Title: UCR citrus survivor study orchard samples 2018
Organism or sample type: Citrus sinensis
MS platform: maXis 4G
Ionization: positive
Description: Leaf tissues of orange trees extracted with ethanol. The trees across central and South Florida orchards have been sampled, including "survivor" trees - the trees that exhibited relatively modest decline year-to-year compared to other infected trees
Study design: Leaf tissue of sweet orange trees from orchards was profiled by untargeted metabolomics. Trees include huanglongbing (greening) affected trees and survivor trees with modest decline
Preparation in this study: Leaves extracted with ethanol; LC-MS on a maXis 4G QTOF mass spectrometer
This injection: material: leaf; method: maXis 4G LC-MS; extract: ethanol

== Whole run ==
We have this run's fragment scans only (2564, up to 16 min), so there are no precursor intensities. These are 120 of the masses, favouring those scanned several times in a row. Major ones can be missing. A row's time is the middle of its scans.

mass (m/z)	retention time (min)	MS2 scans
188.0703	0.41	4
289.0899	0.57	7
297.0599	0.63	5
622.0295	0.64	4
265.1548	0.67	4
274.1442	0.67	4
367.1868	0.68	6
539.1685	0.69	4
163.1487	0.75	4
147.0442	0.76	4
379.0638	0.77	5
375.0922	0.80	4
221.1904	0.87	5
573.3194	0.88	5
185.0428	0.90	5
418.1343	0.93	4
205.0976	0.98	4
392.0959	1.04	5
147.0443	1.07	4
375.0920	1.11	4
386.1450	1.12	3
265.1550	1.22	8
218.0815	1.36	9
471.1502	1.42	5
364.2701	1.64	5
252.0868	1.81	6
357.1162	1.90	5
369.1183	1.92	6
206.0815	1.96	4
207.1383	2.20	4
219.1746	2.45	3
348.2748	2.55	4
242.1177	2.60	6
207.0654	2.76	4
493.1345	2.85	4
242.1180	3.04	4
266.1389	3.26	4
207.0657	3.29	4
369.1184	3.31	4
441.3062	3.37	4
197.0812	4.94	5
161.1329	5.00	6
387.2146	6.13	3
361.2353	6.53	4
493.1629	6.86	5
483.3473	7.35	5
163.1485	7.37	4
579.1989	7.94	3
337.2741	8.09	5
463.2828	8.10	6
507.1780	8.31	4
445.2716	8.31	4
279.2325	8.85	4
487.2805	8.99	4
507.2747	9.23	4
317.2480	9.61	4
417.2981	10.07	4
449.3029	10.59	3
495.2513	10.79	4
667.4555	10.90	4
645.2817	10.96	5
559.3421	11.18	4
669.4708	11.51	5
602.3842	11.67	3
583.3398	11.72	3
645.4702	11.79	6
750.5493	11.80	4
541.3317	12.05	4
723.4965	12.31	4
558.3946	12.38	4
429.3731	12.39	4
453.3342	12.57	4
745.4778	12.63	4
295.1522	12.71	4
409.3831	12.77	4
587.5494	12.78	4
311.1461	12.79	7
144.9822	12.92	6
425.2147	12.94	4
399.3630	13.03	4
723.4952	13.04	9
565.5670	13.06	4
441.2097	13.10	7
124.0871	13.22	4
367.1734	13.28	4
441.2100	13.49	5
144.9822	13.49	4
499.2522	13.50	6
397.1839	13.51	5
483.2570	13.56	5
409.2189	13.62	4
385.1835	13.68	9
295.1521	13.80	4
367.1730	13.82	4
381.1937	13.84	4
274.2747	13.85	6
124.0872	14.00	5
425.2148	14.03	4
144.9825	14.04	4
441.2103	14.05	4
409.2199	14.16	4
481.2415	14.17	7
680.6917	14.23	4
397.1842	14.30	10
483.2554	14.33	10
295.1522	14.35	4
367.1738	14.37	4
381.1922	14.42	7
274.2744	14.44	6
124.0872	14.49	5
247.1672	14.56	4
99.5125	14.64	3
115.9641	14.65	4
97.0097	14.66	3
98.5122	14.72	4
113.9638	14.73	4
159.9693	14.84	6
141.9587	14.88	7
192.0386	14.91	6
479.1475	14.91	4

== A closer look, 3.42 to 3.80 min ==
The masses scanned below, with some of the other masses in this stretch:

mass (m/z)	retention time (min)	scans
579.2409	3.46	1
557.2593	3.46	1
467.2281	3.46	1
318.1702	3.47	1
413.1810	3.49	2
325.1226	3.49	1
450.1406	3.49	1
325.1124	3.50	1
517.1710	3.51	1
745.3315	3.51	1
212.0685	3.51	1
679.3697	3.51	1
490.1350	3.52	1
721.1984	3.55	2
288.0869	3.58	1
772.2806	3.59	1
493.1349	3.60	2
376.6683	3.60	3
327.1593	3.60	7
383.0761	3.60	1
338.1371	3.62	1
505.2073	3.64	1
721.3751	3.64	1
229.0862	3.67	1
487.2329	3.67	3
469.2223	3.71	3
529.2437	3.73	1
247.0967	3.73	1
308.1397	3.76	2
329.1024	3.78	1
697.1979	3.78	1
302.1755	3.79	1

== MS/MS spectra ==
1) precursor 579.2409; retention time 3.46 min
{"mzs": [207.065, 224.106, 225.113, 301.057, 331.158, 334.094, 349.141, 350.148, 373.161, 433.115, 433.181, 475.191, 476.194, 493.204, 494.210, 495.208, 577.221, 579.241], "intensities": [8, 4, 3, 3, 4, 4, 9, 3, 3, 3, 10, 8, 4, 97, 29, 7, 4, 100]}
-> Ion C27H40NaO12+, likely [M+Na]+ of C27H40O12; structure open. Another ion of the same compound would help confirm this.
Assigned peaks: 207.065 C11H11O4+; 493.204 C23H34NaO10+ (C4H6O2 lost); 579.241 C27H40NaO12+ (precursor)

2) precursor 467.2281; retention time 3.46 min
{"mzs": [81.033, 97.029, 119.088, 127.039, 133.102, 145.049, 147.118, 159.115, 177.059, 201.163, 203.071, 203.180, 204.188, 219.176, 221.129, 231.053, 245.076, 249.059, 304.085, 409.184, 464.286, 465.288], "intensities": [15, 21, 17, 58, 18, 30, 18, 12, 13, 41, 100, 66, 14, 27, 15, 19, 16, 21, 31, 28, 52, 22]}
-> Ion formula probably C24H35O9+.
Assigned peaks: 97.029 C5H5O2+; 127.039 C6H7O3+; 133.102 C10H13+; 145.049 C6H9O4+; 201.163 C15H21+; 203.071 C12H11O3+; 203.180 C15H23+; 204.188 C15H24+•

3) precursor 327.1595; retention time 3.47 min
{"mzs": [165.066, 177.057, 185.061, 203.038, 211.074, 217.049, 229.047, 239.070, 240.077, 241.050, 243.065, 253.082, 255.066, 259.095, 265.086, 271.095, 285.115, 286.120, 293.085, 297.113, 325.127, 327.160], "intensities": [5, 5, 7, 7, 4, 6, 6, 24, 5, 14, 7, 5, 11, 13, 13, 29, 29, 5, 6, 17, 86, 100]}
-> Ion formula C20H23O4+; adduct and structure open. This scan alone may not settle the call.

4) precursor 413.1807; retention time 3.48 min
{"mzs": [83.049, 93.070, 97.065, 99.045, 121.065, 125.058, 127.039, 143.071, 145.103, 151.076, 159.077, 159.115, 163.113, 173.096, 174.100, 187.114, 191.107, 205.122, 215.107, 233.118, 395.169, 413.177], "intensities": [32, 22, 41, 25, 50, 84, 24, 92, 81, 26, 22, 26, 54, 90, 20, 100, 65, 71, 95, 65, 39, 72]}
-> Mass differences fit C6H12O6 to 233.118. Fragments with one fitting formula: 151.076 C9H11O2+, 127.039 C6H7O3+, 121.065 C8H9O+, 93.070 C7H9+, 83.049 C5H7O+. Formula: undetermined. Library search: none.

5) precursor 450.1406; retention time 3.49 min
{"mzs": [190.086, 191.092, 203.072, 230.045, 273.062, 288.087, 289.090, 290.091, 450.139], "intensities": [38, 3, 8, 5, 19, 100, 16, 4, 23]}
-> Ion C21H24NO10+, likely [M+H]+ of C21H23NO10; structure open.
Assigned peaks: 190.086 C11H12NO2+; 230.045 C12H8NO4+; 273.062 C11H13O8+ (C10H11NO2 lost); 288.087 C15H14NO5+ (C6H10O5 lost); 450.139 C21H24NO10+ (precursor)

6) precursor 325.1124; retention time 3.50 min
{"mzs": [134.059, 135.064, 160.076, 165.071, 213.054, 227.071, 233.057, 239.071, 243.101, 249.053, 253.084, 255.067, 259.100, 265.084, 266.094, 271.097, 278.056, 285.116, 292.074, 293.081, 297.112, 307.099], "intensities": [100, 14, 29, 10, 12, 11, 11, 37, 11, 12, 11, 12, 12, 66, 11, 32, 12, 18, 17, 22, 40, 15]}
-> Formula: undetermined. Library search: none.

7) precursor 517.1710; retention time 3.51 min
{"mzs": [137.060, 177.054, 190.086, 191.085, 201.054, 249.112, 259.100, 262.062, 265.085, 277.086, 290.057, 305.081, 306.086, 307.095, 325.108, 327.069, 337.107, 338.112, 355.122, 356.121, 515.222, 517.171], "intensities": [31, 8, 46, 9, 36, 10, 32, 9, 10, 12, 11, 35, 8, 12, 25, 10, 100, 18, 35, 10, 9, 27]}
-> Ion formula C26H29O11+; adduct and structure open. This scan alone may not settle the call.
Assigned peaks: 137.060 C8H9O2+; 177.054 C10H9O3+; 191.085 C15H11+; 201.054 C12H9O3+; 249.112 C14H17O4+; 277.086 C18H13O3+; 290.057 C18H10O4+•; 305.081 C19H13O4+; 325.108 C19H17O5+ (C7H12O6 lost); 337.107 C20H17O5+ (C6H12O6 lost); 517.171 C26H29O11+ (precursor)

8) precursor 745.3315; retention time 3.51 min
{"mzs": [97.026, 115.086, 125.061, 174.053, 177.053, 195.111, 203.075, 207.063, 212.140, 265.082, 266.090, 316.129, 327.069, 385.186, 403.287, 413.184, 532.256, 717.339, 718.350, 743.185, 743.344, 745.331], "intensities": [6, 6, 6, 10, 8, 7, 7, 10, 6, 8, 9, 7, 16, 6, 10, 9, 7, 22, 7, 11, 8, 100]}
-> Fragments with one fitting formula: 115.086 C5H11N2O+. Formula: undetermined. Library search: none.

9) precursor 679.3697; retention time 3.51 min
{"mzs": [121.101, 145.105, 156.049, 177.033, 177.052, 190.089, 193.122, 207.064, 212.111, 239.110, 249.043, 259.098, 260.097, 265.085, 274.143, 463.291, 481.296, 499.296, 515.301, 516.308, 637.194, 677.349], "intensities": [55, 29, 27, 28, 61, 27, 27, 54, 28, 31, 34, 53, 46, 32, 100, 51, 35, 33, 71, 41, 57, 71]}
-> Ion formula C36H55O12+; adduct and structure open. This scan alone may not settle the call.

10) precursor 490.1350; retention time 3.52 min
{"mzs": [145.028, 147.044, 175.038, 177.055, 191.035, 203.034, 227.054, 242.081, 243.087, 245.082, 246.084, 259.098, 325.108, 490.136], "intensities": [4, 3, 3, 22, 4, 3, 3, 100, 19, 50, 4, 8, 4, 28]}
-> Formula: undetermined. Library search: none.

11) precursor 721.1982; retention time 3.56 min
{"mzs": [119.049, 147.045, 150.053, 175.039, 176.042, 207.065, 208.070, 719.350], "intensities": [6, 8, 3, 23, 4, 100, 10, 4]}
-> Ion formula probably C33H37O18+.
Assigned peaks: 119.049 C8H7O+; 147.045 C9H7O2+; 175.039 C10H7O3+; 207.065 C11H11O4+

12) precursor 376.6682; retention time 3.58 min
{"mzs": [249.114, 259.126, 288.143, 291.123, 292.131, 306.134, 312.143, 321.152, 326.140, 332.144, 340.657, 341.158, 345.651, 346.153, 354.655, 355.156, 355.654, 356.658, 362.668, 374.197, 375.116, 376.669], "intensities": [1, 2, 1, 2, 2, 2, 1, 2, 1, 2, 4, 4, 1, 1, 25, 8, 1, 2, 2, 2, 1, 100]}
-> Likely inorganic or metal-containing ion. This scan alone may not settle the call.

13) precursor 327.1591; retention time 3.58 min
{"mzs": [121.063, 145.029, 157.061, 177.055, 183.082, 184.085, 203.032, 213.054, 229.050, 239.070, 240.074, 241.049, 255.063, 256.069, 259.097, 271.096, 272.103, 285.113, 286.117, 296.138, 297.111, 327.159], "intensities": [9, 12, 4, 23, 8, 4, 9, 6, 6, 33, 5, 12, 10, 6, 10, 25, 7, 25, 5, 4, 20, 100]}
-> Ion C20H23O4+, likely [M+H]+ of C20H22O4; structure open.
Chance of each structure for C20H22O4 [M+H]+: C=CC(C)(C)c1c(OC)c2c(c3ccc(=O)oc13)OC(C)(C)C=C2, p=7%; Dentatin, C=CC(C)(C)c1c2c(c(OC)c3ccc(=O)oc13)C=CC(C)(C)O2, p=7%; none of these, p=86%
Assigned peaks: 145.029 C9H5O2+ (C11H18O2 lost); 177.055 C10H9O3+ (C10H14O lost); 213.054 C13H9O3+ (C7H14O lost); 229.050 C13H9O4+ (C7H14 lost); 239.070 C15H11O3+ (C5H12O lost); 241.049 C14H9O4+ (C6H14 lost); 259.097 C15H15O4+ (C5H8 lost); 285.113 C17H17O4+ (C3H6 lost); 327.159 C20H23O4+ (precursor)

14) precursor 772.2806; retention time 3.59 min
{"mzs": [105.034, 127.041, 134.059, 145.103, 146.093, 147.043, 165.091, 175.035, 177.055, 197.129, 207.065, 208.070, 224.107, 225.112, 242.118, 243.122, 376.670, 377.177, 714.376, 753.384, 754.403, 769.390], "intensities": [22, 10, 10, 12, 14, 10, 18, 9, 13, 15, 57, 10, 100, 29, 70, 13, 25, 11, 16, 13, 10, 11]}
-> Formula: undetermined. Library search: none.

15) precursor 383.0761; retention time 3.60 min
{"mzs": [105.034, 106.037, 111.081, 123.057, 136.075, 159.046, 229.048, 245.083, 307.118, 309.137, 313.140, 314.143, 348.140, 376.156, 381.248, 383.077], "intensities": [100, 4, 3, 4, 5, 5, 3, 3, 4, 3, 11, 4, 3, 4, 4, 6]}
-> Ion formula probably C20H15O8+. This scan alone may not settle the call.
Chance of each structure for C20H14O8 [M+H]+: (3,8-diacetyloxy-2-oxochromen-4-yl) benzoate, CC(=O)Oc1c(OC(=O)c2ccccc2)c2cccc(OC(C)=O)c2oc1=O, p=12%; (4,8-diacetyloxy-2-oxochromen-3-yl) benzoate, CC(=O)Oc1c(OC(=O)c2ccccc2)c(=O)oc2c(OC(C)=O)cccc12, p=11%; (4,5-diacetyloxy-2-oxochromen-3-yl) benzoate, CC(=O)Oc1cccc2oc(=O)c(OC(=O)c3ccccc3)c(OC(C)=O)c12, p=8%; (3,7-diacetyloxy-2-oxochromen-4-yl) benzoate, CC(=O)Oc1ccc2c(OC(=O)c3ccccc3)c(OC(C)=O)c(=O)oc2c1, p=6%; (3,5-diacetyloxy-2-oxochromen-4-yl) benzoate, CC(=O)Oc1c(OC(=O)c2ccccc2)c2c(OC(C)=O)cccc2oc1=O, p=6%; none of these, p=57%
Assigned peaks: 105.034 C7H5O+; 383.077 C20H15O8+ (precursor)

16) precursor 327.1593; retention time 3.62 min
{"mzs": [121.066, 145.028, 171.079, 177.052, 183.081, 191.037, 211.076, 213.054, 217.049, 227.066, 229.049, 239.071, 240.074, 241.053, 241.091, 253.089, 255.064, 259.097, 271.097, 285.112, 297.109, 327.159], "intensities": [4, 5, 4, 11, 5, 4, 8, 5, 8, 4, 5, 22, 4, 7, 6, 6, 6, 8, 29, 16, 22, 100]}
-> Ion C20H23O4+, likely [M+H]+ of C20H22O4; structure open.
Chance of each structure for C20H22O4 [M+H]+: Dentatin, C=CC(C)(C)c1c2c(c(OC)c3ccc(=O)oc13)C=CC(C)(C)O2, p=29%; C=CC(C)(C)c1c(OC)c2c(c3ccc(=O)oc13)OC(C)(C)C=C2, p=17%; none of these, p=54%
Assigned peaks: 145.028 C9H5O2+ (C11H18O2 lost); 183.081 C13H11O+ (C7H12O3 lost); 211.076 C14H11O2+ (C6H12O2 lost); 213.054 C13H9O3+ (C7H14O lost); 217.049 C12H9O4+ (C8H14 lost); 229.049 C13H9O4+ (C7H14 lost); 239.071 C15H11O3+ (C5H12O lost); 259.097 C15H15O4+ (C5H8 lost); 271.097 C16H15O4+ (C4H8 lost); 285.112 C17H17O4+ (C3H6 lost); 327.159 C20H23O4+ (precursor)

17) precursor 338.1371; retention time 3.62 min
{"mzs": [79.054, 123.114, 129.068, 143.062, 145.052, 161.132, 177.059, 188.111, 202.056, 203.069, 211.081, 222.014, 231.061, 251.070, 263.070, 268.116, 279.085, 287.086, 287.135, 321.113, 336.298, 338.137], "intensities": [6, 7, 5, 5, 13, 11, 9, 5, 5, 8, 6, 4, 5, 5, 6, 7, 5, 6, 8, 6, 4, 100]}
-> Ion formula probably C18H21NNaO4+.

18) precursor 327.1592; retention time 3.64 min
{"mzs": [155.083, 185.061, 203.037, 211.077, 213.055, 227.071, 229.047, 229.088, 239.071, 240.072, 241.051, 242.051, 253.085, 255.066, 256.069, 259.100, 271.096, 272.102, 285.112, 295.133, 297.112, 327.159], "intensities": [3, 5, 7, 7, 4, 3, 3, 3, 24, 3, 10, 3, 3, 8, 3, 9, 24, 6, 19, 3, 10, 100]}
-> Ion C20H23O4+, likely [M+H]+ of C20H22O4; structure open.
Chance of each structure for C20H22O4 [M+H]+: Dentatin, C=CC(C)(C)c1c2c(c(OC)c3ccc(=O)oc13)C=CC(C)(C)O2, p=29%; C=CC(C)(C)c1c(OC)c2c(c3ccc(=O)oc13)OC(C)(C)C=C2, p=17%; none of these, p=54%
Assigned peaks: 185.061 C12H9O2+ (C8H14O2 lost); 211.077 C14H11O2+ (C6H12O2 lost); 213.055 C13H9O3+ (C7H14O lost); 227.071 C14H11O3+ (C6H12O lost); 239.071 C15H11O3+ (C5H12O lost); 241.051 C14H9O4+ (C6H14 lost); 271.096 C16H15O4+ (C4H8 lost); 285.112 C17H17O4+ (C3H6 lost); 295.133 C19H19O3+ (CH4O lost); 297.112 C18H17O4+ (C2H6 lost); 327.159 C20H23O4+ (precursor)

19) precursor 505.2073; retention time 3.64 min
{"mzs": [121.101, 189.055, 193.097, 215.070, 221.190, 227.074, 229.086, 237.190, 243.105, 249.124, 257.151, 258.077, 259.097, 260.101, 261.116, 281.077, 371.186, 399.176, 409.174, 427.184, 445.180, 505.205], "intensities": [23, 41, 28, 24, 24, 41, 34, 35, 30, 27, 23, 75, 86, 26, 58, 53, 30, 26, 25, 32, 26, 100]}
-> Ion formula probably C26H33O10+. This scan alone may not settle the call.

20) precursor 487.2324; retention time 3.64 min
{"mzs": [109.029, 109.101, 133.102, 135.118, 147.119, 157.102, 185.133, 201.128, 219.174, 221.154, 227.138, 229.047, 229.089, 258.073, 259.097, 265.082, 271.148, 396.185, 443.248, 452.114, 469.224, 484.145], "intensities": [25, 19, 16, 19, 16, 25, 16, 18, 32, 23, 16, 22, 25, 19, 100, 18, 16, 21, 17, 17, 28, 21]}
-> Ion formula probably C27H35O8+.

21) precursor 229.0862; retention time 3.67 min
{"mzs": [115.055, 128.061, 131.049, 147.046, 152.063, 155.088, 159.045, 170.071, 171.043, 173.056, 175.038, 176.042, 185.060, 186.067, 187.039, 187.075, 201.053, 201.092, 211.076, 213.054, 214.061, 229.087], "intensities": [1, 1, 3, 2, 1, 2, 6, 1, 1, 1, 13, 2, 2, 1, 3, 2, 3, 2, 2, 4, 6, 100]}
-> Ion formula C14H13O3+; adduct and structure open. Possibly formed in the source.
Assigned peaks: 115.055 C9H7+ (C5H6O3 lost); 131.049 C9H7O+ (C5H6O2 lost); 159.045 C10H7O2+ (C4H6O lost); 171.043 C11H7O2+ (C3H6O lost); 175.038 C10H7O3+ (C4H6 lost); 185.060 C12H9O2+ (C2H4O lost); 187.039 C11H7O3+ (C3H6 lost); 187.075 C12H11O2+ (C2H2O lost); 201.092 C13H13O2+ (CO lost); 211.076 C14H11O2+ (H2O lost); 229.087 C14H13O3+ (precursor)

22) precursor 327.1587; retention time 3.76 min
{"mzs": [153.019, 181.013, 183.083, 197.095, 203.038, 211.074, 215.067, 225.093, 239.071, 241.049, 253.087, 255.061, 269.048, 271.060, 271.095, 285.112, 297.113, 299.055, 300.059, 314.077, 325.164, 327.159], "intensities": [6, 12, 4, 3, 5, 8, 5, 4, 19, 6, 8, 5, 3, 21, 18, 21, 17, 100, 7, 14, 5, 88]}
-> Ion formula C20H23O4+; adduct and structure open. This scan alone may not settle the call.

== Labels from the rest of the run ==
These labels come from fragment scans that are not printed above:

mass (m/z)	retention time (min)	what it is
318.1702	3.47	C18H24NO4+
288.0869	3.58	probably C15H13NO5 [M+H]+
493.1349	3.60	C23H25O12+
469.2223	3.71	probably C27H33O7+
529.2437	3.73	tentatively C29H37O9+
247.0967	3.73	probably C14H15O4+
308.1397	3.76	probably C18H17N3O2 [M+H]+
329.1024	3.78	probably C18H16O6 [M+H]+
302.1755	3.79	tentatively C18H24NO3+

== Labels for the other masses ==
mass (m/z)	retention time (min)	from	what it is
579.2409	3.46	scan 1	probably C27H40O12 [M+Na]+
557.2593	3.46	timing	probably [M+H]+ of the molecule that gives 579.2409 (C27H40O12)
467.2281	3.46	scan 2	tentatively C24H35O9+
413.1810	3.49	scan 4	not assigned
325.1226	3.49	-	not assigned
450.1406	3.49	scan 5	probably C21H23NO10 [M+H]+
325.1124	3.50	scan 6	not assigned
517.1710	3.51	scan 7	probably C26H29O11+
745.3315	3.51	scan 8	not assigned
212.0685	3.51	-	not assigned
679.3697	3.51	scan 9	probably C36H55O12+
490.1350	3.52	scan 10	not assigned
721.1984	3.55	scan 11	tentatively C33H37O18+
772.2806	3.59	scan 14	not assigned
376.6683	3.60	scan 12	probably an inorganic or metal-containing ion
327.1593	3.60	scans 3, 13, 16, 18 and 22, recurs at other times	probably C20H22O4 [M+H]+ (perhaps background, or a peak's tail)
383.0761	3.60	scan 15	tentatively C20H15O8+
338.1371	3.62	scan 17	tentatively C18H21NNaO4+
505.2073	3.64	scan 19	tentatively C26H33O10+
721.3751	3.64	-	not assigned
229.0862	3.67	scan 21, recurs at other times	C14H13O3+ (perhaps background, or a peak's tail)
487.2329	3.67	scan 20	tentatively C27H35O8+
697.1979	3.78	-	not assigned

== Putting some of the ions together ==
- At 3.46 min, 2 masses probably come from one molecule, C27H40O12: 579.2409 [M+Na]+ and 557.2593 [M+H]+.